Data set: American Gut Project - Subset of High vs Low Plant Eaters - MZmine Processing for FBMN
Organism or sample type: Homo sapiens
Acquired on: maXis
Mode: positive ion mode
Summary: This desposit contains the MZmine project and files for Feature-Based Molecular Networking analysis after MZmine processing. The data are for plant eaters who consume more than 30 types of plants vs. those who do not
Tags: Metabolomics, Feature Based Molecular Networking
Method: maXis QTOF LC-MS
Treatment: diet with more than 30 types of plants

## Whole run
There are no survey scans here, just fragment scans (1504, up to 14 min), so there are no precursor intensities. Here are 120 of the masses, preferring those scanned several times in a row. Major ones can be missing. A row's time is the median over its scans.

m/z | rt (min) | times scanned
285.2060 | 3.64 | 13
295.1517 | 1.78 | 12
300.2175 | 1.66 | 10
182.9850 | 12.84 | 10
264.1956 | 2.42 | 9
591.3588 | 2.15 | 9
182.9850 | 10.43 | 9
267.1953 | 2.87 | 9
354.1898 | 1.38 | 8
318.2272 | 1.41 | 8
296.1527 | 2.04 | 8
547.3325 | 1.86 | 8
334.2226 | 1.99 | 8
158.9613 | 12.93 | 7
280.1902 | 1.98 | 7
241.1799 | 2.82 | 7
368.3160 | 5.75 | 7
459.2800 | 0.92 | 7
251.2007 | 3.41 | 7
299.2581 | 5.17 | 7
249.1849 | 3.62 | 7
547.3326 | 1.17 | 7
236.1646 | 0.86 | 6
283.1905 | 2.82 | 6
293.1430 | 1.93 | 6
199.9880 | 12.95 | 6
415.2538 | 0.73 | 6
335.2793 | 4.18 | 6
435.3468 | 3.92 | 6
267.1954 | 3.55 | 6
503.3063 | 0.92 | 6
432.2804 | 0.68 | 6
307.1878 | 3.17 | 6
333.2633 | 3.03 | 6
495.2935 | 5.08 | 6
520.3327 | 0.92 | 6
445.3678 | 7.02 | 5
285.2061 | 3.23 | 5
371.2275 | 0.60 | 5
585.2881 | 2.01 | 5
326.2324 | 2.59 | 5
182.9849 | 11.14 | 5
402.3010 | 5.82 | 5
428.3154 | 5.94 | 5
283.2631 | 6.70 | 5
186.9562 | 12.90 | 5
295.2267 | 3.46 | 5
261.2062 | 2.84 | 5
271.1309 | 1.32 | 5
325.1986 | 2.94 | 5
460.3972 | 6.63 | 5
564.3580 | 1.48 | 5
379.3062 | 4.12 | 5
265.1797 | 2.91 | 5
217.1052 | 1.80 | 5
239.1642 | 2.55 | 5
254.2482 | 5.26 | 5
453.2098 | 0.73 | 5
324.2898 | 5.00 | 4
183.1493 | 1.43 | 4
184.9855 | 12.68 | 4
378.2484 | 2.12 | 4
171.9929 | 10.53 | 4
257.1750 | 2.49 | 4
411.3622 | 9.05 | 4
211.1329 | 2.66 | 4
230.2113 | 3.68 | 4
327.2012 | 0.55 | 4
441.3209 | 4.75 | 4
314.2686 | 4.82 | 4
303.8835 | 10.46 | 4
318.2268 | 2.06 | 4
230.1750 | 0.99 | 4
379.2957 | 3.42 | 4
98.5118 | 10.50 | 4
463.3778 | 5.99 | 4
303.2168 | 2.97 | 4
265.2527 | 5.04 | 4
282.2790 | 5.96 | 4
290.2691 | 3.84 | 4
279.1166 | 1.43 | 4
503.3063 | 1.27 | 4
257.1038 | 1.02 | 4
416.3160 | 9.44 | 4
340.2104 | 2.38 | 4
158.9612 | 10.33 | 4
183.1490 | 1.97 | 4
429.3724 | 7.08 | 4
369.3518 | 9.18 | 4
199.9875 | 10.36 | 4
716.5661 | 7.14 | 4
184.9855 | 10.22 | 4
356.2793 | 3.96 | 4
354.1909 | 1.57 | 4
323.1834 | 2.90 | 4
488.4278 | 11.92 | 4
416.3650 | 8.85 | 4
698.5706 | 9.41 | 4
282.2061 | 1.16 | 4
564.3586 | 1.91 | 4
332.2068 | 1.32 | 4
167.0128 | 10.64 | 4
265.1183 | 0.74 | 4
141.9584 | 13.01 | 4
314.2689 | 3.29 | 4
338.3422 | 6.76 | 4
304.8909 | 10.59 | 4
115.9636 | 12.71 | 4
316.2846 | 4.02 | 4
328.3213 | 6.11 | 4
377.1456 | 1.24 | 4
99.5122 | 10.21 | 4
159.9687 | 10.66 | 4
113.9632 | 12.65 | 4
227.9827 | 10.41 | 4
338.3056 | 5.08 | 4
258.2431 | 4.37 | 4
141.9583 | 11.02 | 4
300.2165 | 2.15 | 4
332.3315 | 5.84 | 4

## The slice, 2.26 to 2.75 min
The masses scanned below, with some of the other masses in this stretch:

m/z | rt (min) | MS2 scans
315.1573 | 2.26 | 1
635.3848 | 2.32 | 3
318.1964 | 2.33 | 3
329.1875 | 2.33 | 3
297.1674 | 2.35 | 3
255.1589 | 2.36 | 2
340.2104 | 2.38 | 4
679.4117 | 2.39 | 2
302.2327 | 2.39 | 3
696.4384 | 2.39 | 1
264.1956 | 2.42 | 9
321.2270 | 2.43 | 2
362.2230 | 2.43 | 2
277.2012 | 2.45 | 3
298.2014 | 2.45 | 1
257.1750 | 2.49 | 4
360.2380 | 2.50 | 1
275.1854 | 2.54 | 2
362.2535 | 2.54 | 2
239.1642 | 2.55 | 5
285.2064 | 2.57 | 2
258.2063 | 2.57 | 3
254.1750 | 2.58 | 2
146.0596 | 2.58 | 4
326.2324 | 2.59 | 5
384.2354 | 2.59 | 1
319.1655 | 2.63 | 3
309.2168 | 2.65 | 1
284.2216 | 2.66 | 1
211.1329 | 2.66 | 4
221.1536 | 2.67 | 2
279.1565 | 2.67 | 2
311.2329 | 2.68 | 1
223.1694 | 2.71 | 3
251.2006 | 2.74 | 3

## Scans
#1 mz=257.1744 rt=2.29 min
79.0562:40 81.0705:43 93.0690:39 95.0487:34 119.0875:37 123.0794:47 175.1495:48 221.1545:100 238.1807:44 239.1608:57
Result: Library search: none. No confident formula. Low-mass fragments fit 93.0690 C7H9+.

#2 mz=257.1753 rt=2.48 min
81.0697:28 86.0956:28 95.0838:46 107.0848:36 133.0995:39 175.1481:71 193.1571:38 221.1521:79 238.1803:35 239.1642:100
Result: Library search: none. No confident formula. Losses from the precursor: H2O to 239.1642. Low-mass fragments fit 107.0848 C8H11+, 86.0956 C5H12N+, 81.0697 C6H9+.

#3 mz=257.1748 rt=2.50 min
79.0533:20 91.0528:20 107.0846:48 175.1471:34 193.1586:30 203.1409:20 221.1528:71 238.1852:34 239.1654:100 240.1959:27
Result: The ion is C14H25O4+.

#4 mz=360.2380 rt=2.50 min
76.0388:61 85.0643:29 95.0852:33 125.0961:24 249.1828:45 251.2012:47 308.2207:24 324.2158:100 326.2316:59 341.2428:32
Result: Ion C18H34NO6+, likely [M+H]+ of C18H33NO6; structure open. (p = 0.90).
Peaks:
m/z 76.0388 C2H6NO2+
m/z 85.0643 C5H9O+
m/z 95.0852 C7H11+
m/z 125.0961 C8H13O+
m/z 324.2158 C18H30NO4+

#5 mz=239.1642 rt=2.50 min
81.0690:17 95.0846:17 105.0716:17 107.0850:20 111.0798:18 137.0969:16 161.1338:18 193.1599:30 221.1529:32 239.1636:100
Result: The ion is C14H23O3+.

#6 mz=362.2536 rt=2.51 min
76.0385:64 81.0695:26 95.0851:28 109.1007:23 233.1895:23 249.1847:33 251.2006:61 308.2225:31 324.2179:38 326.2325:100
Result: Tentative composition C18H36NO6+. This spectrum alone may not be enough to confirm it. (p = 0.69).
Peaks:
m/z 76.0385 C2H6NO2+
m/z 81.0695 C6H9+
m/z 95.0851 C7H11+
m/z 109.1007 C8H13+
m/z 233.1895 C16H25O+
m/z 249.1847 C16H25O2+
m/z 251.2006 C16H27O2+
m/z 308.2225 C18H30NO3+
m/z 326.2325 C18H32NO4+
Chance of each structure for C18H35NO6 [M+H]+:
O=C(O)CNC(=O)CCCCCCCC(O)C(O)CCCCCCO (in silico), p=0.12
other, p=0.88

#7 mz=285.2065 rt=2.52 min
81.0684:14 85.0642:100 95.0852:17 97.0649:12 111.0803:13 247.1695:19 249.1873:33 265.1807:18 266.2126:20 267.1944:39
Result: The ion is C16H29O4+. (p = 0.94).
Peaks:
m/z 85.0642 C5H9O+
m/z 95.0852 C7H11+
m/z 97.0649 C6H9O+
m/z 111.0803 C7H11O+
m/z 267.1944 C16H27O3+

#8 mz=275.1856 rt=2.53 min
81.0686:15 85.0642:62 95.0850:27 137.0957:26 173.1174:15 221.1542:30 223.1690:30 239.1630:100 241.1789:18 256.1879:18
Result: Ion C14H27O5+, likely [M+H]+ of C14H26O5; structure open. (p = 0.91).
Peaks:
m/z 85.0642 C5H9O+
m/z 95.0850 C7H11+
m/z 137.0957 C9H13O+
m/z 173.1174 C9H17O3+
m/z 239.1630 C14H23O3+

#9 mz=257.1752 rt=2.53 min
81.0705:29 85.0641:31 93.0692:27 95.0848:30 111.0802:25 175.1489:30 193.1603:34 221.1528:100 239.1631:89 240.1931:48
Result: Tentative composition C14H25O4+. (p = 0.84).
Peaks:
m/z 81.0705 C6H9+
m/z 85.0641 C5H9O+
m/z 93.0692 C7H9+
m/z 95.0848 C7H11+
m/z 111.0802 C7H11O+
m/z 221.1528 C14H21O2+
m/z 239.1631 C14H23O3+

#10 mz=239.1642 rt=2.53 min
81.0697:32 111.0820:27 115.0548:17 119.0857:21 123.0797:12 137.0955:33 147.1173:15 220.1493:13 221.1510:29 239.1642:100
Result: Comes out with scan 8, and together they fit one molecule, C14H26O5, as [M+H]+ there and [M+H-2H2O]+ here. So this ion is probably C14H23O3+.

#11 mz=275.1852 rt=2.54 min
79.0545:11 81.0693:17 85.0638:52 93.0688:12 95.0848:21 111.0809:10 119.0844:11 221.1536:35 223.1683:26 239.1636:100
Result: Ion C14H27O5+, likely [M+H]+ of C14H26O5; structure open. (p = 0.92).
Peaks:
m/z 79.0545 C6H7+
m/z 81.0693 C6H9+
m/z 85.0638 C5H9O+
m/z 93.0688 C7H9+
m/z 95.0848 C7H11+
m/z 111.0809 C7H11O+
m/z 119.0844 C9H11+
m/z 221.1536 C14H21O2+
m/z 239.1636 C14H23O3+

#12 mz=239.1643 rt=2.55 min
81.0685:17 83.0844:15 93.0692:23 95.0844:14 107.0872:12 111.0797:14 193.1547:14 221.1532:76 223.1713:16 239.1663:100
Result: Appears at about the same time as scan 8, and the two masses fit one molecule, C14H26O5, as [M+H]+ there and [M+H-2H2O]+ here. Going by this scan only: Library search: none. Formula candidates: C14H23O3+ 0.86. If right, neutral C14H22O3, [M+H]+. If C14H23O3+: fragment formulas: 221.1532 C14H21O2+, 111.0797 C7H11O+, 95.0844 C7H11+, 93.0692 C7H9+, 83.0844 C6H11+. Losses from the precursor: H2O to 221.1532.

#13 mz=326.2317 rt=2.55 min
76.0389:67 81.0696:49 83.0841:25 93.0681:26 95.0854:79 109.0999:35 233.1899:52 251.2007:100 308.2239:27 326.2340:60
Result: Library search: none. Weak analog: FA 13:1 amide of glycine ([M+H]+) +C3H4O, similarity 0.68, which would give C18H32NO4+. Formula candidates: C18H32NO4+ 0.87. If right, neutral C18H31NO4, [M+H]+. If C18H32NO4+: fragment formulas: 251.2007 C16H27O2+, 233.1899 C16H25O+, 95.0854 C7H11+, 81.0696 C6H9+, 76.0389 C2H6NO2+.

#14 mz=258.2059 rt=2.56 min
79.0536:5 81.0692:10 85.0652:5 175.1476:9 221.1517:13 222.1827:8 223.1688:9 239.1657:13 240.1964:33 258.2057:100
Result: The ion is C14H28NO3+.

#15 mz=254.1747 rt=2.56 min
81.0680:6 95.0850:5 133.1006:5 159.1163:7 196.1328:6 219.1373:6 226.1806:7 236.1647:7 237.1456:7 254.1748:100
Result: The ion is C14H24NO3+. (p = 0.96).
Peaks:
m/z 95.0850 C7H11+
m/z 133.1006 C10H13+
m/z 159.1163 C12H15+
m/z 196.1328 C11H18NO2+
m/z 219.1373 C14H19O2+
m/z 226.1806 C13H24NO2+
m/z 236.1647 C14H22NO2+
m/z 254.1748 C14H24NO3+ precursor

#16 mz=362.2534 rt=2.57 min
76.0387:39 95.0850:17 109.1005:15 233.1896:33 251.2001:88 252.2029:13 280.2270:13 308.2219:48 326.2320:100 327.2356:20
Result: Ion C18H36NO6+, likely [M+H]+ of C18H35NO6; structure open. (p = 0.95).
Peaks:
m/z 76.0387 C2H6NO2+
m/z 95.0850 C7H11+
m/z 109.1005 C8H13+
m/z 233.1896 C16H25O+
m/z 251.2001 C16H27O2+
m/z 280.2270 C17H30NO2+
m/z 308.2219 C18H30NO3+
m/z 326.2320 C18H32NO4+
Chance of each structure for C18H35NO6 [M+H]+:
O=C(O)CNC(=O)CCCCCCCC(O)C(O)CCCCCCO (in silico), p=0.17
other, p=0.83

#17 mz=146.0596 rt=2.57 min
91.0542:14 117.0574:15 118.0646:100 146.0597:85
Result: The ion is C9H8NO+. (p = 1.00).
Peaks:
m/z 91.0542 C7H7+
m/z 117.0574 C8H7N+•
m/z 118.0646 C8H8N+
m/z 146.0597 C9H8NO+ precursor

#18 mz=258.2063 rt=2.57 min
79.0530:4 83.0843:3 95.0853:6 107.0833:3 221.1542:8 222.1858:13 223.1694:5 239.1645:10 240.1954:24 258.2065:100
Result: Ion C14H28NO3+, likely [M+H]+ of C14H27NO3; structure open. (p = 0.82).
Peaks:
m/z 79.0530 C6H7+
m/z 95.0853 C7H11+
m/z 223.1694 C14H23O2+
m/z 240.1954 C14H26NO2+
m/z 258.2065 C14H28NO3+ precursor

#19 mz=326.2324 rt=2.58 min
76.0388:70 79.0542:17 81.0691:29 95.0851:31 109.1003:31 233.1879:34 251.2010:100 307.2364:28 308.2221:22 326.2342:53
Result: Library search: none. No confident formula. Losses from the precursor: H2O to 308.2221, C2H5NO2 to 251.2010. Low-mass fragments fit 109.1003 C8H13+, 95.0851 C7H11+, 81.0691 C6H9+, 79.0542 C6H7+, 76.0388 C2H6NO2+.

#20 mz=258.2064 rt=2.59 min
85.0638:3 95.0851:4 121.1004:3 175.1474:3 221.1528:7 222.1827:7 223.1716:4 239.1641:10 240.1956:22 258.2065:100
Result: Ion C14H28NO3+, likely [M+H]+ of C14H27NO3; structure open. (p = 0.82).
Peaks:
m/z 85.0638 C5H9O+
m/z 95.0851 C7H11+
m/z 121.1004 C9H13+
m/z 175.1474 C13H19+
m/z 240.1956 C14H26NO2+
m/z 258.2065 C14H28NO3+ precursor

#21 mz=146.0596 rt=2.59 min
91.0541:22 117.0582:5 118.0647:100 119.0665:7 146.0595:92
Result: The ion is C9H8NO+. (p = 1.00).
Peaks:
m/z 91.0541 C7H7+
m/z 118.0647 C8H8N+
m/z 146.0595 C9H8NO+ precursor

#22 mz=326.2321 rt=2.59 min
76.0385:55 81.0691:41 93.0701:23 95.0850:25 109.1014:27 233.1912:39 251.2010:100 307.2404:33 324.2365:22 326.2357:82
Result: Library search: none. Formula candidates: C18H32NO4+ 0.94. If right, neutral C18H31NO4, [M+H]+. If C18H32NO4+: fragment formulas: 251.2010 C16H27O2+, 109.1014 C8H13+, 95.0850 C7H11+, 93.0701 C7H9+, 81.0691 C6H9+, 76.0385 C2H6NO2+.

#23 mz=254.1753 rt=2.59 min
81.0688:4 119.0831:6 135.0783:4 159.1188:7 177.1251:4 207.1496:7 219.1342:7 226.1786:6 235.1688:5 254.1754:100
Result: Tentative composition C14H24NO3+.

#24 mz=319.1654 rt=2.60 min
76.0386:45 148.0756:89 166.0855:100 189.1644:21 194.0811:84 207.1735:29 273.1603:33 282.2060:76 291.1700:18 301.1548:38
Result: Ion C17H23N2O4+, likely [M+H]+ of C17H22N2O4; structure open. (p = 0.91).
Peaks:
m/z 76.0386 C2H6NO2+
m/z 148.0756 C9H10NO+
m/z 166.0855 C9H12NO2+
m/z 194.0811 C10H12NO3+
m/z 207.1735 C14H23O+
m/z 273.1603 C16H21N2O2+
m/z 291.1700 C16H23N2O3+
m/z 301.1548 C17H21N2O3+

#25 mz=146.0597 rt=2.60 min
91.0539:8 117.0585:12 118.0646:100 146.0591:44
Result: The ion is C9H8NO+. (p = 1.00).
Peaks:
m/z 91.0539 C7H7+
m/z 118.0646 C8H8N+
m/z 146.0591 C9H8NO+ precursor

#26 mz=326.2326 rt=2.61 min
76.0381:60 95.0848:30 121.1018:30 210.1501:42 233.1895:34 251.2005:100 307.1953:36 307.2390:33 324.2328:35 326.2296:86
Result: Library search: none. No confident formula. Losses from the precursor: C2H5NO2 to 251.2005. Low-mass fragments fit 95.0848 C7H11+.

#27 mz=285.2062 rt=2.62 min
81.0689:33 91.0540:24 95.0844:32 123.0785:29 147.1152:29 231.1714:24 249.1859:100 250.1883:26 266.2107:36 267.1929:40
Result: The ion is C16H29O4+.

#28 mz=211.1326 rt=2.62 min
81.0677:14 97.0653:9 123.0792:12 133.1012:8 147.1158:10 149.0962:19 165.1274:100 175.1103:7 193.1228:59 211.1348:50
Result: The ion is C12H19O3+. (p = 1.00).
Peaks:
m/z 97.0653 C6H9O+
m/z 123.0792 C8H11O+
m/z 133.1012 C10H13+
m/z 147.1158 C11H15+
m/z 149.0962 C10H13O+
m/z 165.1274 C11H17O+
m/z 175.1103 C12H15O+
m/z 193.1228 C12H17O2+
m/z 211.1348 C12H19O3+ precursor
Chance of each structure for C12H18O3 [M+H]+:
Jasmonic acid, CCC=CCC1C(=O)CCC1CC(=O)O, p=0.10
other, p=0.90

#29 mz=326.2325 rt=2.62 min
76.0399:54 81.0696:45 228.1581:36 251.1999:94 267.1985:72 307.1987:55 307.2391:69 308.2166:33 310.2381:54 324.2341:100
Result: The ion is C18H32NO4+.

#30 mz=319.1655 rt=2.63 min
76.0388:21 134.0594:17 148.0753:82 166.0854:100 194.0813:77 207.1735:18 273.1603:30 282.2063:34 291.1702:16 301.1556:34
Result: Ion C17H23N2O4+, likely [M+H]+ of C17H22N2O4; structure open. (p = 0.92).
Peaks:
m/z 76.0388 C2H6NO2+
m/z 134.0594 C8H8NO+
m/z 148.0753 C9H10NO+
m/z 166.0854 C9H12NO2+
m/z 194.0813 C10H12NO3+
m/z 207.1735 C14H23O+
m/z 273.1603 C16H21N2O2+
m/z 291.1702 C16H23N2O3+

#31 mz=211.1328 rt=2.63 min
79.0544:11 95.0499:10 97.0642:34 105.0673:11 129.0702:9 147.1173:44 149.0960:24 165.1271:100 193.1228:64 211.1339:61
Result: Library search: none. No confident formula. Losses from the precursor: H2O to 193.1228, CH2O2 to 165.1271, CH2O2 + H2O to 147.1173. Low-mass fragments fit 165.1271 C11H17O+, 149.0960 C10H13O+, 79.0544 C6H7+.

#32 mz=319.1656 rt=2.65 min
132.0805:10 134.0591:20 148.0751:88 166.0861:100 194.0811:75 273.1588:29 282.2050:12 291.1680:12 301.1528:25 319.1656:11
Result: Ion C17H23N2O4+, likely [M+H]+ of C17H22N2O4; structure open. (p = 0.95).
Peaks:
m/z 132.0805 C9H10N+
m/z 134.0591 C8H8NO+
m/z 148.0751 C9H10NO+
m/z 166.0861 C9H12NO2+
m/z 194.0811 C10H12NO3+
m/z 273.1588 C16H21N2O2+
m/z 301.1528 C17H21N2O3+
m/z 319.1656 C17H23N2O4+ precursor

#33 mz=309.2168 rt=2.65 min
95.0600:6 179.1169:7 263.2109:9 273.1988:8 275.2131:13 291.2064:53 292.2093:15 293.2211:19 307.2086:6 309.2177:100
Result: The ion is C17H29N2O3+. (p = 0.98).
Peaks:
m/z 95.0600 C5H7N2+
m/z 179.1169 C10H15N2O+
m/z 263.2109 C16H27N2O+
m/z 291.2064 C17H27N2O2+
m/z 309.2177 C17H29N2O3+ precursor

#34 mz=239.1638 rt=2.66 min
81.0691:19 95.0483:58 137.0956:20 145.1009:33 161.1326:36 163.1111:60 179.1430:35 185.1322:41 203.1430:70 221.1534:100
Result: Elutes with scan 8, and the two masses fit one molecule, C14H26O5, as [M+H]+ there and [M+H-2H2O]+ here. The ion is then C14H23O3+.
Peaks:
m/z 81.0691 C6H9+
m/z 95.0483 C6H7O+
m/z 137.0956 C9H13O+
m/z 145.1009 C11H13+
m/z 161.1326 C12H17+
m/z 163.1111 C11H15O+
m/z 179.1430 C12H19O+
m/z 185.1322 C14H17+
m/z 203.1430 C14H19O+
m/z 221.1534 C14H21O2+

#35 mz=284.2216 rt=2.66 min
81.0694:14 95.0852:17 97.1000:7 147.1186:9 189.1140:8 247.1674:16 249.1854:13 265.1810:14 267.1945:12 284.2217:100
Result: The ion is C16H30NO3+.

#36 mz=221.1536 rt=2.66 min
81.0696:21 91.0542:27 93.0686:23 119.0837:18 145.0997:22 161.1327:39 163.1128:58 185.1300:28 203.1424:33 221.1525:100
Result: The ion is C14H21O2+.

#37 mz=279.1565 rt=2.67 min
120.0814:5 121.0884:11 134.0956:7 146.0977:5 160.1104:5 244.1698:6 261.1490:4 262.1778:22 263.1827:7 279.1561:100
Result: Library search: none. No confident formula. Low-mass fragments fit 134.0956 C9H12N+.

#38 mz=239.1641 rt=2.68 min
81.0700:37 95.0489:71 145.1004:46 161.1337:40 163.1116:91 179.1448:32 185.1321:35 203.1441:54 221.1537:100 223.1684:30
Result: Comes out with scan 8, and together they fit one molecule, C14H26O5, as [M+H]+ there and [M+H-2H2O]+ here. The ion is then C14H23O3+.
Peaks:
m/z 81.0700 C6H9+
m/z 95.0489 C6H7O+
m/z 145.1004 C11H13+
m/z 163.1116 C11H15O+
m/z 185.1321 C14H17+
m/z 221.1537 C14H21O2+

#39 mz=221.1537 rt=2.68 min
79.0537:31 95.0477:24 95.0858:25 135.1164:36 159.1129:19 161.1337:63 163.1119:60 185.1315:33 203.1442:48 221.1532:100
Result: The ion is C14H21O2+.

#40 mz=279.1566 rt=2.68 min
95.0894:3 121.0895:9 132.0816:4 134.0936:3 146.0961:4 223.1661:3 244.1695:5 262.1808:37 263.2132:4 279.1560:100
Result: Tentative composition C14H24NaO4+. This spectrum alone may not be enough to confirm it.

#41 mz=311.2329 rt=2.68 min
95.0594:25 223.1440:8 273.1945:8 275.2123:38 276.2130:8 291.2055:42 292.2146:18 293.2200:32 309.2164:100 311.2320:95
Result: Tentative composition C17H31N2O3+.

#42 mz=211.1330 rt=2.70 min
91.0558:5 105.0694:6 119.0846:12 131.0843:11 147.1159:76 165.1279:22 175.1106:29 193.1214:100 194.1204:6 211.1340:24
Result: The ion is C12H19O3+. (p = 1.00).
Peaks:
m/z 105.0694 C8H9+
m/z 119.0846 C9H11+
m/z 131.0843 C10H11+
m/z 147.1159 C11H15+
m/z 165.1279 C11H17O+
m/z 175.1106 C12H15O+
m/z 193.1214 C12H17O2+
m/z 211.1340 C12H19O3+ precursor

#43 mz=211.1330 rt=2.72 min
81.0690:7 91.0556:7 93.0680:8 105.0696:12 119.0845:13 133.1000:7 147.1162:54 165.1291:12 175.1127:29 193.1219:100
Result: The ion is C12H19O3+. (p = 1.00).
Peaks:
m/z 81.0690 C6H9+
m/z 105.0696 C8H9+
m/z 119.0845 C9H11+
m/z 133.1000 C10H13+
m/z 147.1162 C11H15+
m/z 193.1219 C12H17O2+

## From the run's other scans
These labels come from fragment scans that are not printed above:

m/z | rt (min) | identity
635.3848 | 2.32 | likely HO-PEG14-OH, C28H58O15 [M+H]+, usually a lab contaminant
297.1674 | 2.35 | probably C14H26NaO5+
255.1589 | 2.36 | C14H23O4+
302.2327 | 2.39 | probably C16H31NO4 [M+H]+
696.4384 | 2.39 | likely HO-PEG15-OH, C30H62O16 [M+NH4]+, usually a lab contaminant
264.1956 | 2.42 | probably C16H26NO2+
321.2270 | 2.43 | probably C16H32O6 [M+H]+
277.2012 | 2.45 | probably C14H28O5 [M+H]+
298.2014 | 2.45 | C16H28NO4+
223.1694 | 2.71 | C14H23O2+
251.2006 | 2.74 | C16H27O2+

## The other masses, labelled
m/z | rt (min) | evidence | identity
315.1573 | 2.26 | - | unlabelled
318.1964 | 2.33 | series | probably a PEG-type polymer or detergent, in a series 44.026 Da apart in neutral mass
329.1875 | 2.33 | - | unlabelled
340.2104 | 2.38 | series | probably a PEG-type polymer or detergent, in a series 44.026 Da apart in neutral mass
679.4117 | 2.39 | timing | probably [M+H]+ of the molecule that gives 696.4384 (likely HO-PEG15-OH), usually a lab contaminant
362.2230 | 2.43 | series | probably a PEG-type polymer or detergent, in a series 44.026 Da apart in neutral mass
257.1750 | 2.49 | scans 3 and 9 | probably C14H25O4+
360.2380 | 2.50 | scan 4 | probably C18H33NO6 [M+H]+
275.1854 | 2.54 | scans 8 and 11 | probably C14H26O5 [M+H]+
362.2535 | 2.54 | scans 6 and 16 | probably C18H35NO6 [M+H]+
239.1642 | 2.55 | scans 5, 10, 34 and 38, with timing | probably [M+H-2H2O]+ of the molecule that gives 275.1854 (C14H26O5)
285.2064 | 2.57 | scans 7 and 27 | C16H29O4+
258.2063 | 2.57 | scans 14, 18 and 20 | probably C14H27NO3 [M+H]+
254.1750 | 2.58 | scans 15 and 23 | C14H24NO3+
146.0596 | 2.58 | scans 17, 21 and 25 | C9H8NO+
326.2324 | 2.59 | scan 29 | probably C18H32NO4+
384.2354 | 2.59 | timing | probably [M+Na]+ of the molecule that gives 362.2535 (C18H35NO6)
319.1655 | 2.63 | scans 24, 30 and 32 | probably C17H22N2O4 [M+H]+
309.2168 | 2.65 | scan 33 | C17H29N2O3+
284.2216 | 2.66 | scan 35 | probably C16H30NO3+
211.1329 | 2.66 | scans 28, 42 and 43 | C12H19O3+
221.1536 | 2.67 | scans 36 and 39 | probably C14H21O2+
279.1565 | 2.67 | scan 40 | tentatively C14H24NaO4+
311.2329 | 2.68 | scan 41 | tentatively C17H31N2O3+

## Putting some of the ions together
- At 2.39 min, 2 masses probably come from one molecule, likely HO-PEG15-OH (C30H62O16), usually a lab contaminant: 696.4384 [M+NH4]+ and 679.4117 [M+H]+.
- At 2.54 min, 2 masses probably come from one molecule, C14H26O5: 275.1854 [M+H]+ and 239.1642 [M+H-2H2O]+.
- At 2.54 min, 2 masses probably come from one molecule, C18H35NO6: 362.2535 [M+H]+ and 384.2354 [M+Na]+.